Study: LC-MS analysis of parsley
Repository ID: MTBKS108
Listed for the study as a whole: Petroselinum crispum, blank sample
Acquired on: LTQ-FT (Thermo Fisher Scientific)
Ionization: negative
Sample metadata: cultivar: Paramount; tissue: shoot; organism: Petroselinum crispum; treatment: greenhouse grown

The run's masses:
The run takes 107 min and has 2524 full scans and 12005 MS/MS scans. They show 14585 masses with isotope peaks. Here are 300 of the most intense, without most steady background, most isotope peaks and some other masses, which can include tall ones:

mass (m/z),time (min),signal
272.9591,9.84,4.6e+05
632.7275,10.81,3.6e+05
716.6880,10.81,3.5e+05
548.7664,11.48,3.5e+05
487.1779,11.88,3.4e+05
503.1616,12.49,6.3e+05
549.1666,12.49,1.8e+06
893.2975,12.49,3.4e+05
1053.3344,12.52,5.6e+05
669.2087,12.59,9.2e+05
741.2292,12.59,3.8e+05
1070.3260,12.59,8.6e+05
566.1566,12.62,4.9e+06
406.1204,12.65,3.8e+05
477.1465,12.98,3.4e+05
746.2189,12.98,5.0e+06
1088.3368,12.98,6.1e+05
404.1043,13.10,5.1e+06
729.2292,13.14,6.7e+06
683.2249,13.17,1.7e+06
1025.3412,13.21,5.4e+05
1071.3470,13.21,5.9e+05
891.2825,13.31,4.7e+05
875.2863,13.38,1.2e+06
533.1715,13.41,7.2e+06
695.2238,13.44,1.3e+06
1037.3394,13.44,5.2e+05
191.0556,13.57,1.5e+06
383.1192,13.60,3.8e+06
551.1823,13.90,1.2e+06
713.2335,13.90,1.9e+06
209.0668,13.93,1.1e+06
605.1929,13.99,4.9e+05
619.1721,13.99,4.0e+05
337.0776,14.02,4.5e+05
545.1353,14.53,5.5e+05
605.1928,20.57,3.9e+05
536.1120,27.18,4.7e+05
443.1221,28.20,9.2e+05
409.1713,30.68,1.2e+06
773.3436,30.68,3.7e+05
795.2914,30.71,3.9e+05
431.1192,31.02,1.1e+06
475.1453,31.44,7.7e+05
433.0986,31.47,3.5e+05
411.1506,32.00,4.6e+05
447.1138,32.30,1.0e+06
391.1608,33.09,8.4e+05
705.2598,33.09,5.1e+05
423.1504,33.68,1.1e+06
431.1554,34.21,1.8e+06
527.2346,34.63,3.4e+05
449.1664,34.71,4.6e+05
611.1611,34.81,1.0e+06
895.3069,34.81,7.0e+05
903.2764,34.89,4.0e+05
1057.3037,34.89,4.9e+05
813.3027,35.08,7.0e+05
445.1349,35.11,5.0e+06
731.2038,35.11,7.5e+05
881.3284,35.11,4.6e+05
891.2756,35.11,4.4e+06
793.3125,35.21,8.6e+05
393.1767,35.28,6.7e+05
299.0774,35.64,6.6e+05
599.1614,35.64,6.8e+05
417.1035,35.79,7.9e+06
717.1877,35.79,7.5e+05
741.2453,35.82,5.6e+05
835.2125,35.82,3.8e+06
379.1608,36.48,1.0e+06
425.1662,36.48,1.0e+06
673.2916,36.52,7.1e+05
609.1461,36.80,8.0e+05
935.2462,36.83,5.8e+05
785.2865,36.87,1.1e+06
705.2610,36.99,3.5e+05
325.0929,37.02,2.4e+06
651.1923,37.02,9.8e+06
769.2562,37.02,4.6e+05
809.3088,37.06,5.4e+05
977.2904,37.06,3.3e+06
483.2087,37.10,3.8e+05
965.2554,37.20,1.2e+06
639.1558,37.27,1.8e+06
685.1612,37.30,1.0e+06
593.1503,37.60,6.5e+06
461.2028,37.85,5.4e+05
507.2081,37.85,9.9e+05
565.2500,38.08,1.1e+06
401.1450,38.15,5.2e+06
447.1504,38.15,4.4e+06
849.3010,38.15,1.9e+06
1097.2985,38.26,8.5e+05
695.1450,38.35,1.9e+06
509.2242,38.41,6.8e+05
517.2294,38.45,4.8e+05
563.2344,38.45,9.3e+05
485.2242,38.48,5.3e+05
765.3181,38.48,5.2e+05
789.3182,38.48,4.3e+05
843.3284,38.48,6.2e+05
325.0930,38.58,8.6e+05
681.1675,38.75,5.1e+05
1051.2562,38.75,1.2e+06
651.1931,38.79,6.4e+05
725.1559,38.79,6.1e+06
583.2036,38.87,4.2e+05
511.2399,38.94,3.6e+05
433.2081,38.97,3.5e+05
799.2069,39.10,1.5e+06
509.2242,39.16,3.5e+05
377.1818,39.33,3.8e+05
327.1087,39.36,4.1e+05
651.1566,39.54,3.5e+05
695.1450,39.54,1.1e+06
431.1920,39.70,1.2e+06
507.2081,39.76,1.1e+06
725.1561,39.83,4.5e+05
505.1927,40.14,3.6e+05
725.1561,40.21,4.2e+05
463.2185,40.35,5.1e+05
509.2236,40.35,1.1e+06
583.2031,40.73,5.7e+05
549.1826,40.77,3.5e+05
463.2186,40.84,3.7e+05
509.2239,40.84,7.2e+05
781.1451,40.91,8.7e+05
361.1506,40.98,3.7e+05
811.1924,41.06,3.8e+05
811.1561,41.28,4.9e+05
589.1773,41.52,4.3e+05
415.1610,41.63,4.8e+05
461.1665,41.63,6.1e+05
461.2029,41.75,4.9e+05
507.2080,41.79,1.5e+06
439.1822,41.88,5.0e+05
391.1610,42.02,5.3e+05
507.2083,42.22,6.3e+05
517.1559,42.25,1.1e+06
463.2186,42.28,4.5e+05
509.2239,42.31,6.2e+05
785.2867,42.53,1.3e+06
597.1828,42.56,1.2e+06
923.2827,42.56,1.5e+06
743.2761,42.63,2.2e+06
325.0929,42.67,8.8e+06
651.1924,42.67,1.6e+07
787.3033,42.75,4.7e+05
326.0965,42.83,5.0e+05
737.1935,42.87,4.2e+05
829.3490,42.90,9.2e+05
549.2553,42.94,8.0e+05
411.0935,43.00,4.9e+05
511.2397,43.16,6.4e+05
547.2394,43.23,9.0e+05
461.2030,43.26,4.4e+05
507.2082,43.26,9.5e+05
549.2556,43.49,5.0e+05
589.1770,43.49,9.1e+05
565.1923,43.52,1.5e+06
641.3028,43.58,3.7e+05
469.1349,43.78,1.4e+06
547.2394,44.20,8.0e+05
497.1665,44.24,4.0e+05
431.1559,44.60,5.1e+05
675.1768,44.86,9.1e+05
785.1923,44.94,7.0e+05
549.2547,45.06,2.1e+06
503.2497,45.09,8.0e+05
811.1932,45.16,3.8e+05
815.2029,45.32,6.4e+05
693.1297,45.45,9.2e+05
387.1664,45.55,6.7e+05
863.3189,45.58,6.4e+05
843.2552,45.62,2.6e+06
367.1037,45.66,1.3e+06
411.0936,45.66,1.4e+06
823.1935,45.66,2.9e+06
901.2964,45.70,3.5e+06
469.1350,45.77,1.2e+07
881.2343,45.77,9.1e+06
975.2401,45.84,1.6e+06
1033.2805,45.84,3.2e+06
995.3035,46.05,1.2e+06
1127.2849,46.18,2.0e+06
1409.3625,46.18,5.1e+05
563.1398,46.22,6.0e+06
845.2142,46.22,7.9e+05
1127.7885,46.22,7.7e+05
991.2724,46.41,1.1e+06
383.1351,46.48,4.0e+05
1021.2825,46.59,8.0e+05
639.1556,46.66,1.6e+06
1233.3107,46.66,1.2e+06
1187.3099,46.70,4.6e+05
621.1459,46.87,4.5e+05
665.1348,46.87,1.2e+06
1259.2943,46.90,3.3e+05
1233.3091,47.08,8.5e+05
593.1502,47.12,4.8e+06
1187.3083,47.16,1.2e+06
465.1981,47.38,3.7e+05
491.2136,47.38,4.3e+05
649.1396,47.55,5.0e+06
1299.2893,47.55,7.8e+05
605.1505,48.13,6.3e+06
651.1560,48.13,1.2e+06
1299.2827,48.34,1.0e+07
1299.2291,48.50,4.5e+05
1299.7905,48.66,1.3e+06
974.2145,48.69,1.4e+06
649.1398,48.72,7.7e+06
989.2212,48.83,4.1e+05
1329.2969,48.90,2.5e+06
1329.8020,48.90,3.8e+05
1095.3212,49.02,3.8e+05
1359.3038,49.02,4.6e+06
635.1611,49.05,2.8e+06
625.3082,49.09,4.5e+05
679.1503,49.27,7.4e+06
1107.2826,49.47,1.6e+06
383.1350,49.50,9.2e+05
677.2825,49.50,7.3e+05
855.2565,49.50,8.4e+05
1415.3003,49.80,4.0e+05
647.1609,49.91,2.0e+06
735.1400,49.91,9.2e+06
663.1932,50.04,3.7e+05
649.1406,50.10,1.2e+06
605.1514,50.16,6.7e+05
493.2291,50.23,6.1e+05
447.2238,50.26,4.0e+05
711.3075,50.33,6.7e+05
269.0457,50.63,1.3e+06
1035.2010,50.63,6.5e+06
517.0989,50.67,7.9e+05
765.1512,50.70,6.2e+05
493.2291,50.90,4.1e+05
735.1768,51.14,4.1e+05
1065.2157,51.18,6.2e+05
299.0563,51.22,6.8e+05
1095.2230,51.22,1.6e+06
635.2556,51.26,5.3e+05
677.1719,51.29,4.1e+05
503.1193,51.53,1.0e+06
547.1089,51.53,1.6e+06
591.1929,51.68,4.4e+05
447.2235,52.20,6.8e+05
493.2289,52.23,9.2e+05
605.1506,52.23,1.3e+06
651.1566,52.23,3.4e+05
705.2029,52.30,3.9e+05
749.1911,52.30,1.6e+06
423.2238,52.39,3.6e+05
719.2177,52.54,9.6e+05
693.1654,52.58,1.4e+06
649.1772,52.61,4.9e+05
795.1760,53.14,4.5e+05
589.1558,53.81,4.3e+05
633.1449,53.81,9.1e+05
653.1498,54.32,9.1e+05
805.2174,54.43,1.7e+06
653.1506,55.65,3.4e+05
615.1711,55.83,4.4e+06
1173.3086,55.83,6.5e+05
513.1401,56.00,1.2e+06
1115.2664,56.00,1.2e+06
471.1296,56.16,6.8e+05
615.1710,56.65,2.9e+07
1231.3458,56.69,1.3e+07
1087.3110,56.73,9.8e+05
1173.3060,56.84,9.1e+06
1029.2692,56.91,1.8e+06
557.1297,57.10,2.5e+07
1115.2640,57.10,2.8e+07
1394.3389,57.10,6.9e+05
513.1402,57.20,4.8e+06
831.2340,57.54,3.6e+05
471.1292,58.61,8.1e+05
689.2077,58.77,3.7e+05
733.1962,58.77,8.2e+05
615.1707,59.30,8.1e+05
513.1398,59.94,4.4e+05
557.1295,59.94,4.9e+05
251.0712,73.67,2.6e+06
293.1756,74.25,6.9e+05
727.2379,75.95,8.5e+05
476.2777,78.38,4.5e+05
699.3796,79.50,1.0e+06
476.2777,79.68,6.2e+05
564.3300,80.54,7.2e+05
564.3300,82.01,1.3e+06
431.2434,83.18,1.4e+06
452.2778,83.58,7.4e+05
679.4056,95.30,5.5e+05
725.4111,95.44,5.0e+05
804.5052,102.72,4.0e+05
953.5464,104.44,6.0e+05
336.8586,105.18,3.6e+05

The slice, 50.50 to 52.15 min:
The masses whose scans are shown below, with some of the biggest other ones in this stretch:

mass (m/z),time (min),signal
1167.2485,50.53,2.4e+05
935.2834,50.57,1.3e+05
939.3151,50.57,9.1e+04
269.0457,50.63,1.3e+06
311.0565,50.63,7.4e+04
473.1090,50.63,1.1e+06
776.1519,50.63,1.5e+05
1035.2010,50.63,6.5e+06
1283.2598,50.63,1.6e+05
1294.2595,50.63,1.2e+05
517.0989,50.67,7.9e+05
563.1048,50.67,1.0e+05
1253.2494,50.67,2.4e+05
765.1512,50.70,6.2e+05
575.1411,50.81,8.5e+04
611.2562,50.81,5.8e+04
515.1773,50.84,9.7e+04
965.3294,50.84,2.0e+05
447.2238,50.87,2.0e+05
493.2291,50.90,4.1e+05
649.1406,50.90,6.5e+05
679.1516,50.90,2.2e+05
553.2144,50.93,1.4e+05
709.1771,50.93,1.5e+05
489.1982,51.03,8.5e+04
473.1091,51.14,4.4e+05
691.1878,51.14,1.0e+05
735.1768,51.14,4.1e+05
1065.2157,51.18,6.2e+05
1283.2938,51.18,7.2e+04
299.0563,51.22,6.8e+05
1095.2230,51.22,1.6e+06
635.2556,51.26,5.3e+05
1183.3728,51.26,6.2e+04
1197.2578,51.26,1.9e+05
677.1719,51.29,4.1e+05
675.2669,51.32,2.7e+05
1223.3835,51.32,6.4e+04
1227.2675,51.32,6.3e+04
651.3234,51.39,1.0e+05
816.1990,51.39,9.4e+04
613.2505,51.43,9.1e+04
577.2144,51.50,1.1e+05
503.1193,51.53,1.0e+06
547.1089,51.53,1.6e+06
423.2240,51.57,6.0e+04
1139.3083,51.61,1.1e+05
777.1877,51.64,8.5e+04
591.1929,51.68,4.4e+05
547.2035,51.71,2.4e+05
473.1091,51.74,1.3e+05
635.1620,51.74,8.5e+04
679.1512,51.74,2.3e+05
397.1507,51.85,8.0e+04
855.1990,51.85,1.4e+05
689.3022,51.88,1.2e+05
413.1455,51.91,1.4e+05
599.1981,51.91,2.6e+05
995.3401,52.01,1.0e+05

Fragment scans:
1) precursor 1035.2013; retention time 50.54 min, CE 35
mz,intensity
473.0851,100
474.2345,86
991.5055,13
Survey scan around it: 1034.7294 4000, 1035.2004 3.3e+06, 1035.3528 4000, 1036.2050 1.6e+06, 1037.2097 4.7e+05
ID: Best ion formula, uncertain: C48H43O26-. This scan alone may not settle the call.

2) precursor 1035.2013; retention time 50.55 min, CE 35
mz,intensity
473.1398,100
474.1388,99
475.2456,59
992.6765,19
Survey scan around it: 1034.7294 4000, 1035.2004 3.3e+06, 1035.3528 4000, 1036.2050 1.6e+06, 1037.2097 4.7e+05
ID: Best ion formula, uncertain: C48H43O26-. This scan alone may not settle the call.
Peaks: 473.1398: C31H21O5-; 474.1388: C20H26O13-•

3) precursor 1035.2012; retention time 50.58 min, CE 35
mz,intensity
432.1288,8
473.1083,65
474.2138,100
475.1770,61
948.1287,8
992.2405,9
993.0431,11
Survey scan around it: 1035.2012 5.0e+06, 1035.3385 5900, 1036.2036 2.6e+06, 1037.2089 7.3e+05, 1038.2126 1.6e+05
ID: Best ion formula, uncertain: C48H43O26-. This scan alone may not settle the call.
Peaks: 473.1083: C23H21O11-; 475.1770: C28H27O7-

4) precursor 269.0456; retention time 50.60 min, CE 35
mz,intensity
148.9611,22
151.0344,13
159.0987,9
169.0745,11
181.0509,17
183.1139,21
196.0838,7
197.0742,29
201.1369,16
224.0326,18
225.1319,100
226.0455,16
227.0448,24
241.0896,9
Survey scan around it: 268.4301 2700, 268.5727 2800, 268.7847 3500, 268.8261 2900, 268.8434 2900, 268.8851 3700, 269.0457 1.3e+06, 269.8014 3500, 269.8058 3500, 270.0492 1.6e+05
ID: Best ion formula, uncertain: C15H9O5-. Much of the strong signal is not assigned to this ion.

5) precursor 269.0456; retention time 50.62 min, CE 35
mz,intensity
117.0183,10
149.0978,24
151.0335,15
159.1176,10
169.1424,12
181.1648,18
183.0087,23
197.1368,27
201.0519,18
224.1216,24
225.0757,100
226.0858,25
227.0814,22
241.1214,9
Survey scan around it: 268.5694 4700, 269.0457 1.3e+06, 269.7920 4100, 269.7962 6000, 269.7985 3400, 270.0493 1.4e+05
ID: No annotation.

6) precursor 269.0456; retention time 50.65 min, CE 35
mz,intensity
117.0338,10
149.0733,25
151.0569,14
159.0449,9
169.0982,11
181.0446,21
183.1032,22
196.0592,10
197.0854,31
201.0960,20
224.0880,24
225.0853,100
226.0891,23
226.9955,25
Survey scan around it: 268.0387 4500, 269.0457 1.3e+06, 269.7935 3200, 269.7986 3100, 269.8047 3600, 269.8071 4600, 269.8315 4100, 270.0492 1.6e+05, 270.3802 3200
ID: Best ion formula, uncertain: C15H9O5-.

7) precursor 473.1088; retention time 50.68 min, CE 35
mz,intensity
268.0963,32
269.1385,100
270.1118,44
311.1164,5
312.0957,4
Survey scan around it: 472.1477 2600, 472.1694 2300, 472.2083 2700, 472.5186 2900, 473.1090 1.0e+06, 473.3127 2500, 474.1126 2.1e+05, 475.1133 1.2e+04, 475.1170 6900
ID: Elutes with scan 3, which has this ion among its fragments, so it may be a piece broken off in the ion source. Without that clue: Candidate ion formulas, none certain: C15H27N2O11P2-, score 0.40.

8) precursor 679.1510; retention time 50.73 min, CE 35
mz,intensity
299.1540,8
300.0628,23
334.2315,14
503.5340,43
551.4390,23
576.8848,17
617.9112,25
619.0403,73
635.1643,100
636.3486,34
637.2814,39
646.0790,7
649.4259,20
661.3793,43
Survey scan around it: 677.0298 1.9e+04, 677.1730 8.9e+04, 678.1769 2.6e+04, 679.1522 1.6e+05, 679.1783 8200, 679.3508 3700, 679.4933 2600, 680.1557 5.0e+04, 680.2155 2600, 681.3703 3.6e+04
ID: Best ion formula, uncertain: C30H31O18-. Much of the strong signal is not assigned to this ion.

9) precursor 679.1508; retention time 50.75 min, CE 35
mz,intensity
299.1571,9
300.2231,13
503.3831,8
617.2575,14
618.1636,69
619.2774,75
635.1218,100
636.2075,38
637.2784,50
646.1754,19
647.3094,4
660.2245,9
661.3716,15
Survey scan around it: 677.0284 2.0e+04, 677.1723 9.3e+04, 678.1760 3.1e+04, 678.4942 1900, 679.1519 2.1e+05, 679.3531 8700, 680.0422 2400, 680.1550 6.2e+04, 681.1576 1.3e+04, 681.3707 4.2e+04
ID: Best ion formula, uncertain: C30H31O18-. This scan alone may not settle the call. Much of the strong signal is not assigned to this ion.

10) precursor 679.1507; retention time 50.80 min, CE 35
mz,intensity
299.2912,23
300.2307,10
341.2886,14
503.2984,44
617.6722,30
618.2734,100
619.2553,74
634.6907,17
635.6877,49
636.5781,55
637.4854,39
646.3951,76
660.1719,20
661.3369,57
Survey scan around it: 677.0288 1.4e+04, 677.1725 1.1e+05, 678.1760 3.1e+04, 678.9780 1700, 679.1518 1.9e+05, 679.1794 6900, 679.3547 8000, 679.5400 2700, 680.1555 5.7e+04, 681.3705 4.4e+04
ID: Best ion formula, uncertain: C30H31O18-. This scan alone may not settle the call. Much of the strong signal is not assigned to this ion.

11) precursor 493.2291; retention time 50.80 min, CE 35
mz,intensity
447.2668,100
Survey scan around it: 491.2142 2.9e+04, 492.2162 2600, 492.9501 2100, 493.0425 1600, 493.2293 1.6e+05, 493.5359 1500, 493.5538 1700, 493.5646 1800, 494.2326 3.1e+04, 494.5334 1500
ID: Best ion formula, uncertain: C22H37O12-. Another ion of the same compound would help confirm this. Much of the strong signal is not assigned to this ion.

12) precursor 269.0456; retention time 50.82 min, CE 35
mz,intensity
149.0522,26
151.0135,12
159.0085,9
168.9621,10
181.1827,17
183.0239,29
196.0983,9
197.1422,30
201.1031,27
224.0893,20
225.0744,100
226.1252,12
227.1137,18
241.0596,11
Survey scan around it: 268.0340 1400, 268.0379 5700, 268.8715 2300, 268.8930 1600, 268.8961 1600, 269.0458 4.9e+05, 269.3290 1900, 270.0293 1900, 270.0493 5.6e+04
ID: Best ion formula, uncertain: C15H9O5-. This scan alone may not settle the call.

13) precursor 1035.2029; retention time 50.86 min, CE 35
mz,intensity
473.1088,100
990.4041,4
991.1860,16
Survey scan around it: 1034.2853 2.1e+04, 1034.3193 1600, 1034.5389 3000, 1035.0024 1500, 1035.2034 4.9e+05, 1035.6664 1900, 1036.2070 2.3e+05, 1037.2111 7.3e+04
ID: Best ion formula, uncertain: C48H43O26-. This scan alone may not settle the call.
Peaks: 473.1088: C23H21O11-

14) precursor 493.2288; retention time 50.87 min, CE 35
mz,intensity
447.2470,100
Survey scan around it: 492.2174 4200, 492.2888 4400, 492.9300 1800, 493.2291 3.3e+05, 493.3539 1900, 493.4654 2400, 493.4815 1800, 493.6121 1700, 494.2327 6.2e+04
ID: Best ion formula, uncertain: C22H37O12-. Another ion of the same compound would help confirm this. Much of the strong signal is not assigned to this ion.

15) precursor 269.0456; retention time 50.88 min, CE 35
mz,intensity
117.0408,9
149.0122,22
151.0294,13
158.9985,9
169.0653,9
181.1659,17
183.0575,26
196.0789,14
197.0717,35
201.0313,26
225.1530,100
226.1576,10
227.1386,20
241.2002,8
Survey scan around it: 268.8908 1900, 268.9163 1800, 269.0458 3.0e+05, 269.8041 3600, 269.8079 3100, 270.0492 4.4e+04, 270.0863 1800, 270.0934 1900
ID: Best ion formula, uncertain: C15H9O5-. This scan alone may not settle the call. Much of the strong signal is not assigned to this ion.

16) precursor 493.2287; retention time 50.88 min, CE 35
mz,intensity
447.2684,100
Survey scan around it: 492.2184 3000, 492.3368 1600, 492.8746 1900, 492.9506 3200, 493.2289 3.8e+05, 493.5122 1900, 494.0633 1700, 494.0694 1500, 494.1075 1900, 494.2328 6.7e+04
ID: Best ion formula, uncertain: C22H37O12-. Another ion of the same compound would help confirm this. Much of the strong signal is not assigned to this ion.

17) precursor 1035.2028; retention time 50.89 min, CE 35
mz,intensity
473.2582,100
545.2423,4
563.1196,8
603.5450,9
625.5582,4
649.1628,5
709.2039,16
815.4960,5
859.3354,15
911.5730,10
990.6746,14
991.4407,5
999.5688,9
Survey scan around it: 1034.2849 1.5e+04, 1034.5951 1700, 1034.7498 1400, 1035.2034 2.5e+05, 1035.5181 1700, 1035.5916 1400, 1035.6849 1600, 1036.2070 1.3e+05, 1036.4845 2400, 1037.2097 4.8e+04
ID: Best ion formula, uncertain: C48H43O26-.

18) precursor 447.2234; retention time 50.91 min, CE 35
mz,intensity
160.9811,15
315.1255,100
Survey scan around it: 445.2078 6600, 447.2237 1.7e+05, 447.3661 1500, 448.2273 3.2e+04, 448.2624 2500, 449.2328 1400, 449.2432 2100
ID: Best ion formula, uncertain: C21H35O10-. This scan alone may not settle the call.

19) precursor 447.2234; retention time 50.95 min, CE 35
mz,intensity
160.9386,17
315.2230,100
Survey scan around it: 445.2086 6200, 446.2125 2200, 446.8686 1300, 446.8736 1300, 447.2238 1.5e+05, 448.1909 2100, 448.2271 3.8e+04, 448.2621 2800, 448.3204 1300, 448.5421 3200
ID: Best ion formula, uncertain: C21H35O10-. This scan alone may not settle the call. Much of the strong signal is not assigned to this ion.

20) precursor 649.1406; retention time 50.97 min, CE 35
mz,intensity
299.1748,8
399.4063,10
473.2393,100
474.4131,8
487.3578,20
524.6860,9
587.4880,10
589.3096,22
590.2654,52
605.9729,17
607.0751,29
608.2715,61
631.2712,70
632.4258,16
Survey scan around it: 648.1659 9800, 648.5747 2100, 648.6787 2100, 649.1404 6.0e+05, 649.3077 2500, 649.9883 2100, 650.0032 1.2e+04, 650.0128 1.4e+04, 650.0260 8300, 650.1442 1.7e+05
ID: Best ion formula, uncertain: C29H29O17-. Much of the strong signal is not assigned to this ion.

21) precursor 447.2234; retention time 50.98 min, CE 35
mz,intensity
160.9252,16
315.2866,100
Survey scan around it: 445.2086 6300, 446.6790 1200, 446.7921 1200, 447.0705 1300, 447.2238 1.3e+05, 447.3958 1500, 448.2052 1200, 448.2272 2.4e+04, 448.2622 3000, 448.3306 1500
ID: Best ion formula, uncertain: C21H35O10-. This scan alone may not settle the call. Much of the strong signal is not assigned to this ion.

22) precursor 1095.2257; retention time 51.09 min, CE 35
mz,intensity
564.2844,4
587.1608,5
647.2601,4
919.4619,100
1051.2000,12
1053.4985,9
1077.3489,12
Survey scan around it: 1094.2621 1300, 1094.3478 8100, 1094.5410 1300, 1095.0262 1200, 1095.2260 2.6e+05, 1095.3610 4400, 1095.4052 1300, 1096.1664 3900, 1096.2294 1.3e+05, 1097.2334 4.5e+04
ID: Best ion formula, uncertain: C50H47O28-. Another ion of the same compound would help confirm this. Much of the strong signal is not assigned to this ion.

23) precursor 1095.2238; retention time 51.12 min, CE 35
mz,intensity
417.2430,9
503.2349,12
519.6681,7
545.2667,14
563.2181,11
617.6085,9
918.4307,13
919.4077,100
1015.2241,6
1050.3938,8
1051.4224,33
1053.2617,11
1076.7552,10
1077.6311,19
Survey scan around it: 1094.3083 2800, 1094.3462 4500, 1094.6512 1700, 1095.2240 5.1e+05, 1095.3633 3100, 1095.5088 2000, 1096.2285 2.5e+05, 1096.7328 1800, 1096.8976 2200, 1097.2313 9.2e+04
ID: Best ion formula, uncertain: C50H47O28-. Another ion of the same compound would help confirm this. Much of the strong signal is not assigned to this ion.

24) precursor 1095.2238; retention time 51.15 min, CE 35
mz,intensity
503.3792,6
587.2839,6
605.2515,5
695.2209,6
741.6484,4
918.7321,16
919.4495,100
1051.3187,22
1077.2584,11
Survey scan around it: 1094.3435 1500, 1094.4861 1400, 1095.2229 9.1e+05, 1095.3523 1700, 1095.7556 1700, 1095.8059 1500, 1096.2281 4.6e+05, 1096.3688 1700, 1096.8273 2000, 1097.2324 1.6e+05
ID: Best ion formula, uncertain: C50H47O28-. Another ion of the same compound would help confirm this. Much of the strong signal is not assigned to this ion.

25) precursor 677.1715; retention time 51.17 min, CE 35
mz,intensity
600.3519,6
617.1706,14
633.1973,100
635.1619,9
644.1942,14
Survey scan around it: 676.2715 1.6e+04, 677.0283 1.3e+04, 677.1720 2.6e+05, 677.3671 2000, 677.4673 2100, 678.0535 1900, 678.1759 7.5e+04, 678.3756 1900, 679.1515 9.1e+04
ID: Candidate ion formulas, none certain: C36H29N4O8S-, score 0.09.

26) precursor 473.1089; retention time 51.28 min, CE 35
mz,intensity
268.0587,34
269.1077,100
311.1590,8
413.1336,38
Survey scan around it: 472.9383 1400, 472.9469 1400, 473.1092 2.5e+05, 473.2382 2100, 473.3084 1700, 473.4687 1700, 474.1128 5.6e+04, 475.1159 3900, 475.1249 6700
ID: Candidate ion formulas, none certain: C15H27N2O11P2-, score 0.19.

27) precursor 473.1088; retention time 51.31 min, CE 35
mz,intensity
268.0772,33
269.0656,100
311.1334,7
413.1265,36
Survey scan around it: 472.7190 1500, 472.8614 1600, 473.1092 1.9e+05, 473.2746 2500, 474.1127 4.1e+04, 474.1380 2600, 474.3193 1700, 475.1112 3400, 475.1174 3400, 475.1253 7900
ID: No annotation.

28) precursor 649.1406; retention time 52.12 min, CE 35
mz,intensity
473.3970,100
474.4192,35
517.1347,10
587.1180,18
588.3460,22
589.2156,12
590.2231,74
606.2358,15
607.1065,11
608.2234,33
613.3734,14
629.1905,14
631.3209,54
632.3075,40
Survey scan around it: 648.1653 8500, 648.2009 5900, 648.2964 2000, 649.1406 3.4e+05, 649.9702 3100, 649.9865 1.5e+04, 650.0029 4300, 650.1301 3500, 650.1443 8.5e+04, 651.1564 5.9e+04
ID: Best ion formula, uncertain: C29H29O17-. Much of the strong signal is not assigned to this ion.

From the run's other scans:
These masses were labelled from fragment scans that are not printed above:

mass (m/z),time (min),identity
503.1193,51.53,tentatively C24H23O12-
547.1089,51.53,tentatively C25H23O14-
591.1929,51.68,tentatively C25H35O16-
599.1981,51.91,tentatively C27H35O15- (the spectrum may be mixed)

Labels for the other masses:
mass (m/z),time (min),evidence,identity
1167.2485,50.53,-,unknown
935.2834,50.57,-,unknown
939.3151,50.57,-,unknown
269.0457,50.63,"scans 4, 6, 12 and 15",tentatively C15H9O5- (the spectrum may be mixed)
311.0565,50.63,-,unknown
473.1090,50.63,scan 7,unknown
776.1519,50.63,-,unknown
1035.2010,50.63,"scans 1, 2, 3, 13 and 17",tentatively C48H43O26-
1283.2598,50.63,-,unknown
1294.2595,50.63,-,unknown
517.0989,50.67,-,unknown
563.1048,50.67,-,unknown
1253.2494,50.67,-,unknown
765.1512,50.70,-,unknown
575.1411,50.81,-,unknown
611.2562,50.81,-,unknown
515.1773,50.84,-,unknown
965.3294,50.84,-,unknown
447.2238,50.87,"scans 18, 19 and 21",tentatively C21H35O10-
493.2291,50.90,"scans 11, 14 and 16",tentatively C22H37O12- (the spectrum may be mixed)
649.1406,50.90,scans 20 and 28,tentatively C29H29O17- (the spectrum may be mixed)
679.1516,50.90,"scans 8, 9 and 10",tentatively C30H31O18- (the spectrum may be mixed)
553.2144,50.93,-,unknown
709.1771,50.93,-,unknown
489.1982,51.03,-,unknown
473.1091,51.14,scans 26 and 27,unknown
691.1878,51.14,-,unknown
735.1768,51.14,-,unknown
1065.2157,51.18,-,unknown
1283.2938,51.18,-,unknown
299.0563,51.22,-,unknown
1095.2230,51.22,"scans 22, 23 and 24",tentatively C50H47O28- (the spectrum may be mixed)
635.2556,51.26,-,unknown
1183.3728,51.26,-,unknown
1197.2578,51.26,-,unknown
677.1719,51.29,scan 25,unknown
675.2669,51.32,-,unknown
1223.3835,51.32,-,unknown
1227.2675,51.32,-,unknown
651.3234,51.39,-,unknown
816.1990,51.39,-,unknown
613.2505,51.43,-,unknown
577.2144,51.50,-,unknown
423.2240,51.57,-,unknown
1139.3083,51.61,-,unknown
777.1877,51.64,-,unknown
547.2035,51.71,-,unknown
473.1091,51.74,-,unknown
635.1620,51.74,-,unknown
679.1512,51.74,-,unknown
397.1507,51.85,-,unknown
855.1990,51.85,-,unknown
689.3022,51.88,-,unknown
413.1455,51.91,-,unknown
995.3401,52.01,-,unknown